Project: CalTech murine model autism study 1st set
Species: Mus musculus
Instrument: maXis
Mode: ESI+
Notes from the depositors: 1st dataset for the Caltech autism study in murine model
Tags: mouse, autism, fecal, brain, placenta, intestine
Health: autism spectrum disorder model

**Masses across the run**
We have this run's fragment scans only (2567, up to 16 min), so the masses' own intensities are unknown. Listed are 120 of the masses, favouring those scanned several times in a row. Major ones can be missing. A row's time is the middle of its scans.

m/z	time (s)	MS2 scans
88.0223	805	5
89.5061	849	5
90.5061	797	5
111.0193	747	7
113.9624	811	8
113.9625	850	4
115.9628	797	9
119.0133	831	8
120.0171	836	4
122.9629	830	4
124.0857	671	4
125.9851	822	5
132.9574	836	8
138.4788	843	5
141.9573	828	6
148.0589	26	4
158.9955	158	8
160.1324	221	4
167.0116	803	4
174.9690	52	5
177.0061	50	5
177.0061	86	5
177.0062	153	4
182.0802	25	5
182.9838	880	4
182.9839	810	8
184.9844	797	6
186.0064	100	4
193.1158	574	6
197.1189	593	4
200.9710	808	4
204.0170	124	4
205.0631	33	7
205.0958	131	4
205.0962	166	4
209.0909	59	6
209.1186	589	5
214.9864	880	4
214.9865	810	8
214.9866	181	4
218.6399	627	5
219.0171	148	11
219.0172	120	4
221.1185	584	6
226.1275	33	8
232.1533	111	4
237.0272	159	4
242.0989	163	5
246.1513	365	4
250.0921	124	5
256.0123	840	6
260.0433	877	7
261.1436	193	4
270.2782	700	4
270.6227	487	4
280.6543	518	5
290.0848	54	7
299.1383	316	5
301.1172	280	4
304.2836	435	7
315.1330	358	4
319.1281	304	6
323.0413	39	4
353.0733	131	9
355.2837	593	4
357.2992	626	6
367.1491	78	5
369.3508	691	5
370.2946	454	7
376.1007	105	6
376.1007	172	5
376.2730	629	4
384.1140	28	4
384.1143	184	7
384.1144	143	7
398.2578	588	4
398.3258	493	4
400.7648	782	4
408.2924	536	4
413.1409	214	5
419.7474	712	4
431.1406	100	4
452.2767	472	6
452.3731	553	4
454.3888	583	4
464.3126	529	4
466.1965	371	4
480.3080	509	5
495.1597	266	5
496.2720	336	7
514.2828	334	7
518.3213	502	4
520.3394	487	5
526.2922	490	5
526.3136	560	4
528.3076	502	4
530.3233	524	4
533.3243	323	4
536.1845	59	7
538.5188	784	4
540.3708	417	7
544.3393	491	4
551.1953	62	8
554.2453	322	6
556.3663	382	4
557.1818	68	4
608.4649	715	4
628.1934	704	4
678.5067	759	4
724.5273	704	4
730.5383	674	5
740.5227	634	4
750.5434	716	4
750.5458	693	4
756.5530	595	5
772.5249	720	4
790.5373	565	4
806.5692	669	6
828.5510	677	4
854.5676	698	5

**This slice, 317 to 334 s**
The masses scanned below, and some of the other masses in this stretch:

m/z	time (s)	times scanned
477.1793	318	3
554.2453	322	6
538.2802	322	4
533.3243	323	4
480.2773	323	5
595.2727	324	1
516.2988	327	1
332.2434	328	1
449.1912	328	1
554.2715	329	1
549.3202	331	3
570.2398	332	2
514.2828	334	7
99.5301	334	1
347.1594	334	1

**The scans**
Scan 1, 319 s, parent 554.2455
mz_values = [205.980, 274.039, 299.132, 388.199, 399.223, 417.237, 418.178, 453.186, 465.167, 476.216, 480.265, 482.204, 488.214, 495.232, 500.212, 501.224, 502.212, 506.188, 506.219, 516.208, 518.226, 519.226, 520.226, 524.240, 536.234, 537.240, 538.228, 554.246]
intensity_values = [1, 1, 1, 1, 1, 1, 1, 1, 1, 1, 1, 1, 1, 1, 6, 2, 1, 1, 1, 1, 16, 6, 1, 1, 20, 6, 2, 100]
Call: Neutral losses: H2O to 536.234, 3 H2O to 500.212. Formula: undetermined. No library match.

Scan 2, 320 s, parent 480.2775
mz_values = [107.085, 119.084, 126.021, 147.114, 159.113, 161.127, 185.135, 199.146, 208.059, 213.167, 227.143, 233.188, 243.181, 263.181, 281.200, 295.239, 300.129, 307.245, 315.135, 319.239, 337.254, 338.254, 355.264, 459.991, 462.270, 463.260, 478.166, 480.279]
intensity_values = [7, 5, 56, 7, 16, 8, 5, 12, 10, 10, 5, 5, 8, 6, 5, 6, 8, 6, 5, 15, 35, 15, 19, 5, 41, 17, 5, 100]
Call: Low-mass fragments fit 119.084 C9H11+, 107.085 C8H11+. Formula: undetermined. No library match.

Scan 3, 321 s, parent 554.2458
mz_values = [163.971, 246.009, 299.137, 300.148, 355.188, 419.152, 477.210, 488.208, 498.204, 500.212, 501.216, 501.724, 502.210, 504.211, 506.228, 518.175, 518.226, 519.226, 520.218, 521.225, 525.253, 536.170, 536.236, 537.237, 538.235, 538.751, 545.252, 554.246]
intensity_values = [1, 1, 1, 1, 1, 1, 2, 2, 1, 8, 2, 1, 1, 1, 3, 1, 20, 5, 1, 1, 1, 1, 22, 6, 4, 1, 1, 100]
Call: Neutral losses: 2 H2O to 518.226, 3 H2O to 500.212. Candidate ion formulas, none certain: C27H35F3N3O6+ 0.11. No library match.

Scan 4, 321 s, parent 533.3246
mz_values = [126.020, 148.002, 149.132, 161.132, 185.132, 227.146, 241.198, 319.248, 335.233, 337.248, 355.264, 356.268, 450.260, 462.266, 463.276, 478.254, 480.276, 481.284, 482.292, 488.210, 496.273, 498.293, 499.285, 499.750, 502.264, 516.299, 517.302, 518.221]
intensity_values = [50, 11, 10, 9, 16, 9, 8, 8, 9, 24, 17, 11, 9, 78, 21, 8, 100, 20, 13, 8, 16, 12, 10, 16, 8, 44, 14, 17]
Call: C26H49N2O7S+; most likely C26H45NO7S as [M+NH4]+. No structure assigned. Confidence 0.98. Likely class: Steroids and steroid derivatives.
Possible structures for C26H45NO7S [M+NH4]+ (probability): 0.07 taurohyocholic acid, CC(CCC(=O)NCCS(=O)(=O)O)C1CCC2C3C(O)C(O)C4CC(O)CCC4(C)C3CCC12C; 0.05 CC(CCC(=O)NCCS(=O)(=O)O)C1CCC2C3(O)CCC4CC(O)CCC4(C)C3CC(O)C12C; 0.88 something else
Peaks: m/z 149.132 C11H17+; m/z 161.132 C12H17+; m/z 185.132 C14H17+; m/z 227.146 C13H23OS+; m/z 241.198 C15H29S+; m/z 355.264 C21H39O2S+; m/z 356.268 C24H36O2+•; m/z 462.266 C26H40NO4S+; m/z 480.276 C26H42NO5S+; m/z 481.284 C26H43NO5S+•; m/z 516.299 C26H46NO7S+

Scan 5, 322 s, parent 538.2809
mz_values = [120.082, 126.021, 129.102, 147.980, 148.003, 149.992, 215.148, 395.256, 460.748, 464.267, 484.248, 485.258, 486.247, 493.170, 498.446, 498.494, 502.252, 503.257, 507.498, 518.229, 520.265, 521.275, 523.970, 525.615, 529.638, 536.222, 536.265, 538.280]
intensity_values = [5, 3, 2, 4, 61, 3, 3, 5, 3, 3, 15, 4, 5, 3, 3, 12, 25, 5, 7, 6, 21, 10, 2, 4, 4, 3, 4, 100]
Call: Elutes with scan 4, and together they fit one molecule, C26H45NO7S, as [M+NH4]+ there and [M+Na]+ here. The ion is then C26H45NNaO7S+.
Peaks: m/z 120.082 C5H14NS+; m/z 126.021 C2H8NO3S+; m/z 464.267 C22H42NO7S+; m/z 520.265 C26H43NNaO6S+; m/z 521.275 C26H44NNaO6S+•; m/z 538.280 C26H45NNaO7S+ precursor

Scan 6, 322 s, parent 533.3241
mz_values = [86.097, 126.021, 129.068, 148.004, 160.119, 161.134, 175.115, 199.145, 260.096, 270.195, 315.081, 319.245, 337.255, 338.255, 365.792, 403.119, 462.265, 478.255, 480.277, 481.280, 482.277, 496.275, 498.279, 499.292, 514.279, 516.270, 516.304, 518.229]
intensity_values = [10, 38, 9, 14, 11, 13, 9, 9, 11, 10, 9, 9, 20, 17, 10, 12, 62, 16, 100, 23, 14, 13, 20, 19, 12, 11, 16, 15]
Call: Tentatively Taurocholic acid, CC(CCC(=O)NCCS(=O)(=O)O)C1CCC2C3C(O)CC4CC(O)CCC4(C)C3CC(O)C12C or a related isomer (C26H45NO7S, [M+NH4]+). Confidence 0.58. Likely class: Steroids and steroid derivatives.
Peaks: m/z 126.021 C2H8NO3S+; m/z 129.068 C10H9+; m/z 148.004 C4H6NO3S+; m/z 161.134 C9H21S+; m/z 175.115 C9H19OS+; m/z 260.096 C14H16N2OS+•; m/z 270.195 C19H26O+•; m/z 338.255 C19H34N2O3+•; m/z 462.265 C26H40NO4S+; m/z 480.277 C26H42NO5S+; m/z 482.277 C25H42N2O5S+•; m/z 499.292 C26H45NO6S+•

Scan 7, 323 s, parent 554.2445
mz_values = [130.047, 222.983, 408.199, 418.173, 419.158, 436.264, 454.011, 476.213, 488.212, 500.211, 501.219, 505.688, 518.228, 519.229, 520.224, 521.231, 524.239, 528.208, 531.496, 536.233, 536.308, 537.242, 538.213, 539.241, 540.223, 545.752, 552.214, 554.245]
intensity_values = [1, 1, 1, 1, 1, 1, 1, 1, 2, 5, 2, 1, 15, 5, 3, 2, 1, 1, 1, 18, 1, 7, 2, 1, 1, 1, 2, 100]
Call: Neutral losses: H2O to 536.233, 3 H2O to 500.211. Formula: undetermined. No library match.

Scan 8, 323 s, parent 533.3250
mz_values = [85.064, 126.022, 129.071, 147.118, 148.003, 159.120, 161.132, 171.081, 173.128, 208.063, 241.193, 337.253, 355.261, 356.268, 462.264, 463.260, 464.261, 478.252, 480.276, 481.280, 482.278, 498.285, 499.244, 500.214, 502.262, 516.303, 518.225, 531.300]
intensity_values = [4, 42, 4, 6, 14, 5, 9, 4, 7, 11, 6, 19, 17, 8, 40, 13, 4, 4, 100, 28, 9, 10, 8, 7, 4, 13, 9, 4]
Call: Tentatively taurohyocholic acid, CC(CCC(=O)NCCS(=O)(=O)O)C1CCC2C3C(O)C(O)C4CC(O)CCC4(C)C3CCC12C or a related isomer (C26H45NO7S, [M+NH4]+). Confidence 0.56. Likely class: Steroids and steroid derivatives.
Possible structures for C26H45NO7S [M+NH4]+ (probability): 0.14 taurohyocholic acid, CC(CCC(=O)NCCS(=O)(=O)O)C1CCC2C3C(O)C(O)C4CC(O)CCC4(C)C3CCC12C; 0.86 something else
Peaks: m/z 126.022 C2H8NO3S+; m/z 159.120 C9H19S+; m/z 161.132 C12H17+; m/z 173.128 C8H17N2O2+; m/z 208.063 C7H14NO4S+; m/z 241.193 C18H25+; m/z 355.261 C24H35O2+; m/z 462.264 C26H40NO4S+; m/z 463.260 C25H39N2O4S+; m/z 480.276 C26H42NO5S+; m/z 498.285 C26H44NO6S+

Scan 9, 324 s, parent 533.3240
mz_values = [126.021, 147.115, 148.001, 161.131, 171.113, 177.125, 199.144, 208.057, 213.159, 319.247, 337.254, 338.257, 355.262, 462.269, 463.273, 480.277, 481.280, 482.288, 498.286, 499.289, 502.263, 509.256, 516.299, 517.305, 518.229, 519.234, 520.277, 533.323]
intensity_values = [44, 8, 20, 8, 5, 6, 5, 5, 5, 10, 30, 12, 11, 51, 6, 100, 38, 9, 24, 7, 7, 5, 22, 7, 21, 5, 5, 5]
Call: Tentatively taurohyocholic acid, CC(CCC(=O)NCCS(=O)(=O)O)C1CCC2C3C(O)C(O)C4CC(O)CCC4(C)C3CCC12C or a related isomer (C26H45NO7S, [M+NH4]+). Confidence 0.56. Likely class: Steroids and steroid derivatives.
Possible structures for C26H45NO7S [M+NH4]+ (probability): 0.15 taurohyocholic acid, CC(CCC(=O)NCCS(=O)(=O)O)C1CCC2C3C(O)C(O)C4CC(O)CCC4(C)C3CCC12C; 0.85 something else
Peaks: m/z 126.021 C2H8NO3S+; m/z 147.115 C11H15+; m/z 161.131 C12H17+; m/z 171.113 C8H15N2O2+; m/z 177.125 C12H17O+; m/z 199.144 C10H19N2O2+; m/z 213.159 C11H21N2O2+; m/z 319.247 C17H35O5+; m/z 480.277 C26H42NO5S+; m/z 498.286 C26H44NO6S+; m/z 516.299 C26H46NO7S+; m/z 533.323 C26H49N2O7S+ precursor

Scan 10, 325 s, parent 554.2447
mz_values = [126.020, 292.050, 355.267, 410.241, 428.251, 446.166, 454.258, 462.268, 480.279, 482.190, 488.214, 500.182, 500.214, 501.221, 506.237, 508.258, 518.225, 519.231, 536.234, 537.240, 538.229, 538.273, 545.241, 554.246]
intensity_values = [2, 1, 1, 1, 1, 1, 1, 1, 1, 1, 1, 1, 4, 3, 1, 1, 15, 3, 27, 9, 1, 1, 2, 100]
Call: Neutral losses: H2O to 536.234, 2 H2O to 518.225. Formula: undetermined. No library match.

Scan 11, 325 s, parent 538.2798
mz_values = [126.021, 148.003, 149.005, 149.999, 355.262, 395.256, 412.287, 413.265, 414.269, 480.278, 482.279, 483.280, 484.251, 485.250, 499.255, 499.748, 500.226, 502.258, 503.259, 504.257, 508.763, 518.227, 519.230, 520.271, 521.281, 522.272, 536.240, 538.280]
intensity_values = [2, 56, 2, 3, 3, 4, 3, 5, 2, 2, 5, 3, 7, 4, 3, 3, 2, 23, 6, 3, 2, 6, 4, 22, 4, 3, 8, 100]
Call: Appears at about the same time as scan 6, and together they fit one molecule, C26H45NO7S, as [M+NH4]+ there and [M+Na]+ here. That would make the ion C26H45NNaO7S+.
Peaks: m/z 126.021 C2H8NO3S+; m/z 412.287 C23H42NO3S+; m/z 480.278 C26H42NO5S+; m/z 520.271 C26H43NNaO6S+; m/z 538.280 C26H45NNaO7S+ precursor

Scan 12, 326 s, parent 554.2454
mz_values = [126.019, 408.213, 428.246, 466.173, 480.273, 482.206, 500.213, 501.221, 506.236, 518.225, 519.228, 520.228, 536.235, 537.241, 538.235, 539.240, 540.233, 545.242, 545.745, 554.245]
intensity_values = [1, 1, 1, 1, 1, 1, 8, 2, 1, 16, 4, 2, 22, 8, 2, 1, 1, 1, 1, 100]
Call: Neutral losses: H2O to 536.235, 2 H2O to 518.225, 3 H2O to 500.213. Formula: undetermined. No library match.

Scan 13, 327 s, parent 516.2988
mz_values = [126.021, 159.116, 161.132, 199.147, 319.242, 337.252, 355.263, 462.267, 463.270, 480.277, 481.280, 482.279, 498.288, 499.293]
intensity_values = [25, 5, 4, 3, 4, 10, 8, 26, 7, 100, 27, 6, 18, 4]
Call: Elutes with scan 6, and the two masses fit one molecule, C26H45NO7S, as [M+NH4]+ there and [M+H]+ here. Without that clue: Neutral formula C26H45NO7S ([M+H]+); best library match taurohyocholic acid, SMILES CC(CCC(=O)NCCS(=O)(=O)O)C1CCC2C3C(O)C(O)C4CC(O)CCC4(C)C3CCC12C. Class: Lipids and lipid-like molecules / Steroids and steroid derivatives.
Peaks: m/z 126.021 C2H8NO3S+; m/z 462.267 C26H40NO4S+; m/z 480.277 C26H42NO5S+; m/z 498.288 C26H44NO6S+

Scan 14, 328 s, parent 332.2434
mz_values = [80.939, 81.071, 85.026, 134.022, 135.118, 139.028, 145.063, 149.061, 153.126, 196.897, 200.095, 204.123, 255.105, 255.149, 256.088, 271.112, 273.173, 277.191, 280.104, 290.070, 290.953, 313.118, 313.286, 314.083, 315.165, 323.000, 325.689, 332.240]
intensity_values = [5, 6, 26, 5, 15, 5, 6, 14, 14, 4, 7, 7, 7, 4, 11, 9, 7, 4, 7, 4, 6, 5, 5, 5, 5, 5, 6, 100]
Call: acylcarnitine; CAR 10:0;O; C17H33NO5; [M+H]+.
Peaks: m/z 145.063 C10H9O+; m/z 153.126 C10H17O+; m/z 332.240 C17H34NO5+ precursor

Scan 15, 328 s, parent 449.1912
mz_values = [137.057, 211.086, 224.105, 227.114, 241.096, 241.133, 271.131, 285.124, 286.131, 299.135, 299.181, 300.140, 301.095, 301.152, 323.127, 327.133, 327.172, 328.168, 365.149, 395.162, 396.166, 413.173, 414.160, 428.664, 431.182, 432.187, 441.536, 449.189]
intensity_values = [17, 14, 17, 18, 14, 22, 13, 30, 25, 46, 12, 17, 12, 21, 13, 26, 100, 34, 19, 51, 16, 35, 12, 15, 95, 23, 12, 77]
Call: Candidate ion formulas, none certain: C19H33N2O8S+ 0.10. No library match.

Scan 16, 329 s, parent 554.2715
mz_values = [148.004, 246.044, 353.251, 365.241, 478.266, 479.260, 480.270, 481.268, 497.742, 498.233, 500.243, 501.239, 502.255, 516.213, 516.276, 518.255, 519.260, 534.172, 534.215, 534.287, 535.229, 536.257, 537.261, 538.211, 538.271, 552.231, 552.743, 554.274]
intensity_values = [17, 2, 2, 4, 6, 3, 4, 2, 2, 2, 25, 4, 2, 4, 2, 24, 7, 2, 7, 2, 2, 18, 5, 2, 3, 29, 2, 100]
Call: C26H45NNaO8S+; most likely C26H45NO8S as [M+Na]+. No structure assigned. Confidence 0.81. Likely class: Steroids and steroid derivatives.
Possible structures for C26H45NO8S [M+Na]+ (probability): 0.15 CC(CC(O)C(=O)NCCS(=O)(=O)O)C1CCC2C3C(O)CC4CC(O)CCC4(C)C3CC(O)C12C; 0.04 CC(CC(O)C(=O)NCCS(=O)(=O)O)C1CCC2C3C(O)C(O)C4CC(O)CCC4(C)C3CCC12C (in silico); 0.04 CC(CC(O)C(=O)NCCS(=O)(=O)O)C1CC(O)C2C3C(O)CC4CC(O)CCC4(C)C3CCC12C; 0.77 something else
Peaks: m/z 148.004 C4H6NO3S+; m/z 478.266 C25H43NaO5S+•; m/z 480.270 C24H43NNaO5S+; m/z 554.274 C26H45NNaO8S+ precursor

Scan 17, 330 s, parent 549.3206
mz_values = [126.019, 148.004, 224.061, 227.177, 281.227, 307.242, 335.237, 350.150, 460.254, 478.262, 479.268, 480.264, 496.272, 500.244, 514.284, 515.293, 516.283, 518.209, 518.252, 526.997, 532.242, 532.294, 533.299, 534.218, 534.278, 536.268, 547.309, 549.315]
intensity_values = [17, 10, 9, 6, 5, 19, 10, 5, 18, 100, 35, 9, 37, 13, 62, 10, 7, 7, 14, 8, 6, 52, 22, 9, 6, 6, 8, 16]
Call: Elutes with scan 16, and the two masses fit one molecule, C26H45NO8S, as [M+Na]+ there and [M+NH4]+ here. That would make the ion C26H49N2O8S+.
Possible structures for C26H45NO8S [M+NH4]+ (probability): 0.23 CC(CC(O)C(=O)NCCS(=O)(=O)O)C1CCC2C3C(O)CC4CC(O)CCC4(C)C3CC(O)C12C; 0.77 something else
Peaks: m/z 227.177 C17H23+; m/z 281.227 C18H33S+; m/z 460.254 C22H40N2O6S+•; m/z 478.262 C26H40NO5S+; m/z 496.272 C26H42NO6S+; m/z 514.284 C26H44NO7S+; m/z 532.294 C26H46NO8S+

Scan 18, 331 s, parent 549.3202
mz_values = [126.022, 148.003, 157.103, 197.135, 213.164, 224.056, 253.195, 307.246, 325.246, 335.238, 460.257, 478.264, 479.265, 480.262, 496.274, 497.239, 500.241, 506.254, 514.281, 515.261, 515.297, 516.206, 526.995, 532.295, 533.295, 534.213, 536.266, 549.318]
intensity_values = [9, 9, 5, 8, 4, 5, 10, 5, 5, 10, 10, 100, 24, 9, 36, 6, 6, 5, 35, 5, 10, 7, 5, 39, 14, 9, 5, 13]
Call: Elutes with scan 16, and the two masses fit one molecule, C26H45NO8S, as [M+Na]+ there and [M+NH4]+ here. That would make the ion C26H49N2O8S+.
Possible structures for C26H45NO8S [M+NH4]+ (probability): 0.23 CC(CC(O)C(=O)NCCS(=O)(=O)O)C1CCC2C3C(O)CC4CC(O)CCC4(C)C3CC(O)C12C; 0.77 something else
Peaks: m/z 126.022 C2H8NO3S+; m/z 157.103 C9H17S+; m/z 197.135 C12H21S+; m/z 213.164 C16H21+; m/z 224.056 C7H14NO5S+; m/z 253.195 C16H29S+; m/z 307.246 C16H35O5+; m/z 325.246 C18H33N2O3+; m/z 460.257 C22H40N2O6S+•; m/z 480.262 C22H42NO8S+; m/z 514.281 C26H44NO7S+; m/z 533.295 C26H47NO8S+•; m/z 549.318 C26H49N2O8S+ precursor

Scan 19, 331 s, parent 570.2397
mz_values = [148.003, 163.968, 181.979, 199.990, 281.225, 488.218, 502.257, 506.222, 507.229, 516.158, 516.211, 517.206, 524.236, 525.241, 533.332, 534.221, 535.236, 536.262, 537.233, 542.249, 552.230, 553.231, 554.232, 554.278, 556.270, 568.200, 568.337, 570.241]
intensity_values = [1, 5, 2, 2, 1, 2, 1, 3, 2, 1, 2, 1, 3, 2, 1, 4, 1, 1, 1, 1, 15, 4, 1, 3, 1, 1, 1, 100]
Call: Neutral losses: H2O to 552.230, CH2O2 + H2O to 506.222. Candidate ion formulas, none certain: C29H36N3O9+ 0.23. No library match.

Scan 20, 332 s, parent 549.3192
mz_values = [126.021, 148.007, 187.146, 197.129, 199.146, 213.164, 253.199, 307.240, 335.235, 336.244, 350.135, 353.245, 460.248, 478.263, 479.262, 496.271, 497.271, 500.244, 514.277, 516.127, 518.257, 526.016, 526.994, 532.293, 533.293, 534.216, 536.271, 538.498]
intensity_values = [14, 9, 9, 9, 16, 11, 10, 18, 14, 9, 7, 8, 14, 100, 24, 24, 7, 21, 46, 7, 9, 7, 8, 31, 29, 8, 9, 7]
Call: Appears at about the same time as scan 16, and together they fit one molecule, C26H45NO8S, as [M+Na]+ there and [M+NH4]+ here. So this ion is probably C26H49N2O8S+.
Possible structures for C26H45NO8S [M+NH4]+ (probability): 0.23 CC(CC(O)C(=O)NCCS(=O)(=O)O)C1CCC2C3C(O)CC4CC(O)CCC4(C)C3CC(O)C12C; 0.77 something else
Peaks: m/z 126.021 C2H8NO3S+; m/z 187.146 C14H19+; m/z 199.146 C15H19+; m/z 213.164 C16H21+; m/z 460.248 C26H38NO4S+; m/z 479.262 C23H43O8S+; m/z 496.271 C26H42NO6S+; m/z 514.277 C26H44NO7S+; m/z 532.293 C26H46NO8S+

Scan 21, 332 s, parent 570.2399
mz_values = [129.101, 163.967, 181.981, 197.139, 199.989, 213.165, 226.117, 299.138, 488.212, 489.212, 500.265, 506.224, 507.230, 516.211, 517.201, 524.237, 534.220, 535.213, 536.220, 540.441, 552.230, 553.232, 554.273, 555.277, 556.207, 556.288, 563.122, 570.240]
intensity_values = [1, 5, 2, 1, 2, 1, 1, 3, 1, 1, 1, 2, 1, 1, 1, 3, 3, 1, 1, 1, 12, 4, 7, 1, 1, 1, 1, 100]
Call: Neutral losses: H2O to 552.230, CH2O2 + H2O to 506.224. Formula: undetermined. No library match.

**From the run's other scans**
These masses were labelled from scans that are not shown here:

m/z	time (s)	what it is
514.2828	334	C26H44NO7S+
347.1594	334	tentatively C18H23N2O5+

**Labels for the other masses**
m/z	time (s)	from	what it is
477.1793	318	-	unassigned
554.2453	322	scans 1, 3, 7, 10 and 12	unassigned
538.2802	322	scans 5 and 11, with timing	probably [M+Na]+ of the molecule that gives 516.2988 (putatively taurohyocholic acid)
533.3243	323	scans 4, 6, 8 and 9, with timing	tentatively Taurocholic acid or an isomer, C26H45NO7S [M+NH4]+, though it may just be [M+NH4]+ of the molecule that gives 516.2988 (putatively taurohyocholic acid)
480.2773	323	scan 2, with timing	probably [M+H-2H2O]+ of the molecule that gives 516.2988 (putatively taurohyocholic acid)
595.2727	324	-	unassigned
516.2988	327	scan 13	putatively taurohyocholic acid, C26H45NO7S [M+H]+
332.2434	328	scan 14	CAR 10:0;O, C17H33NO5 [M+H]+
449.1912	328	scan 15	unassigned
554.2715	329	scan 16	probably C26H45NO8S [M+Na]+
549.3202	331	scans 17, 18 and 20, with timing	probably [M+NH4]+ of the molecule that gives 554.2715 (C26H45NO8S)
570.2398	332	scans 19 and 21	unassigned
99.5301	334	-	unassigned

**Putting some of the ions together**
- At 327 s, 3 masses probably come from one molecule, putatively taurohyocholic acid (C26H45NO7S): 516.2988 [M+H]+, 538.2802 [M+Na]+ and 480.2773 [M+H-2H2O]+.
- At 329 s, 2 masses probably come from one molecule, C26H45NO8S: 554.2715 [M+Na]+ and 549.3202 [M+NH4]+.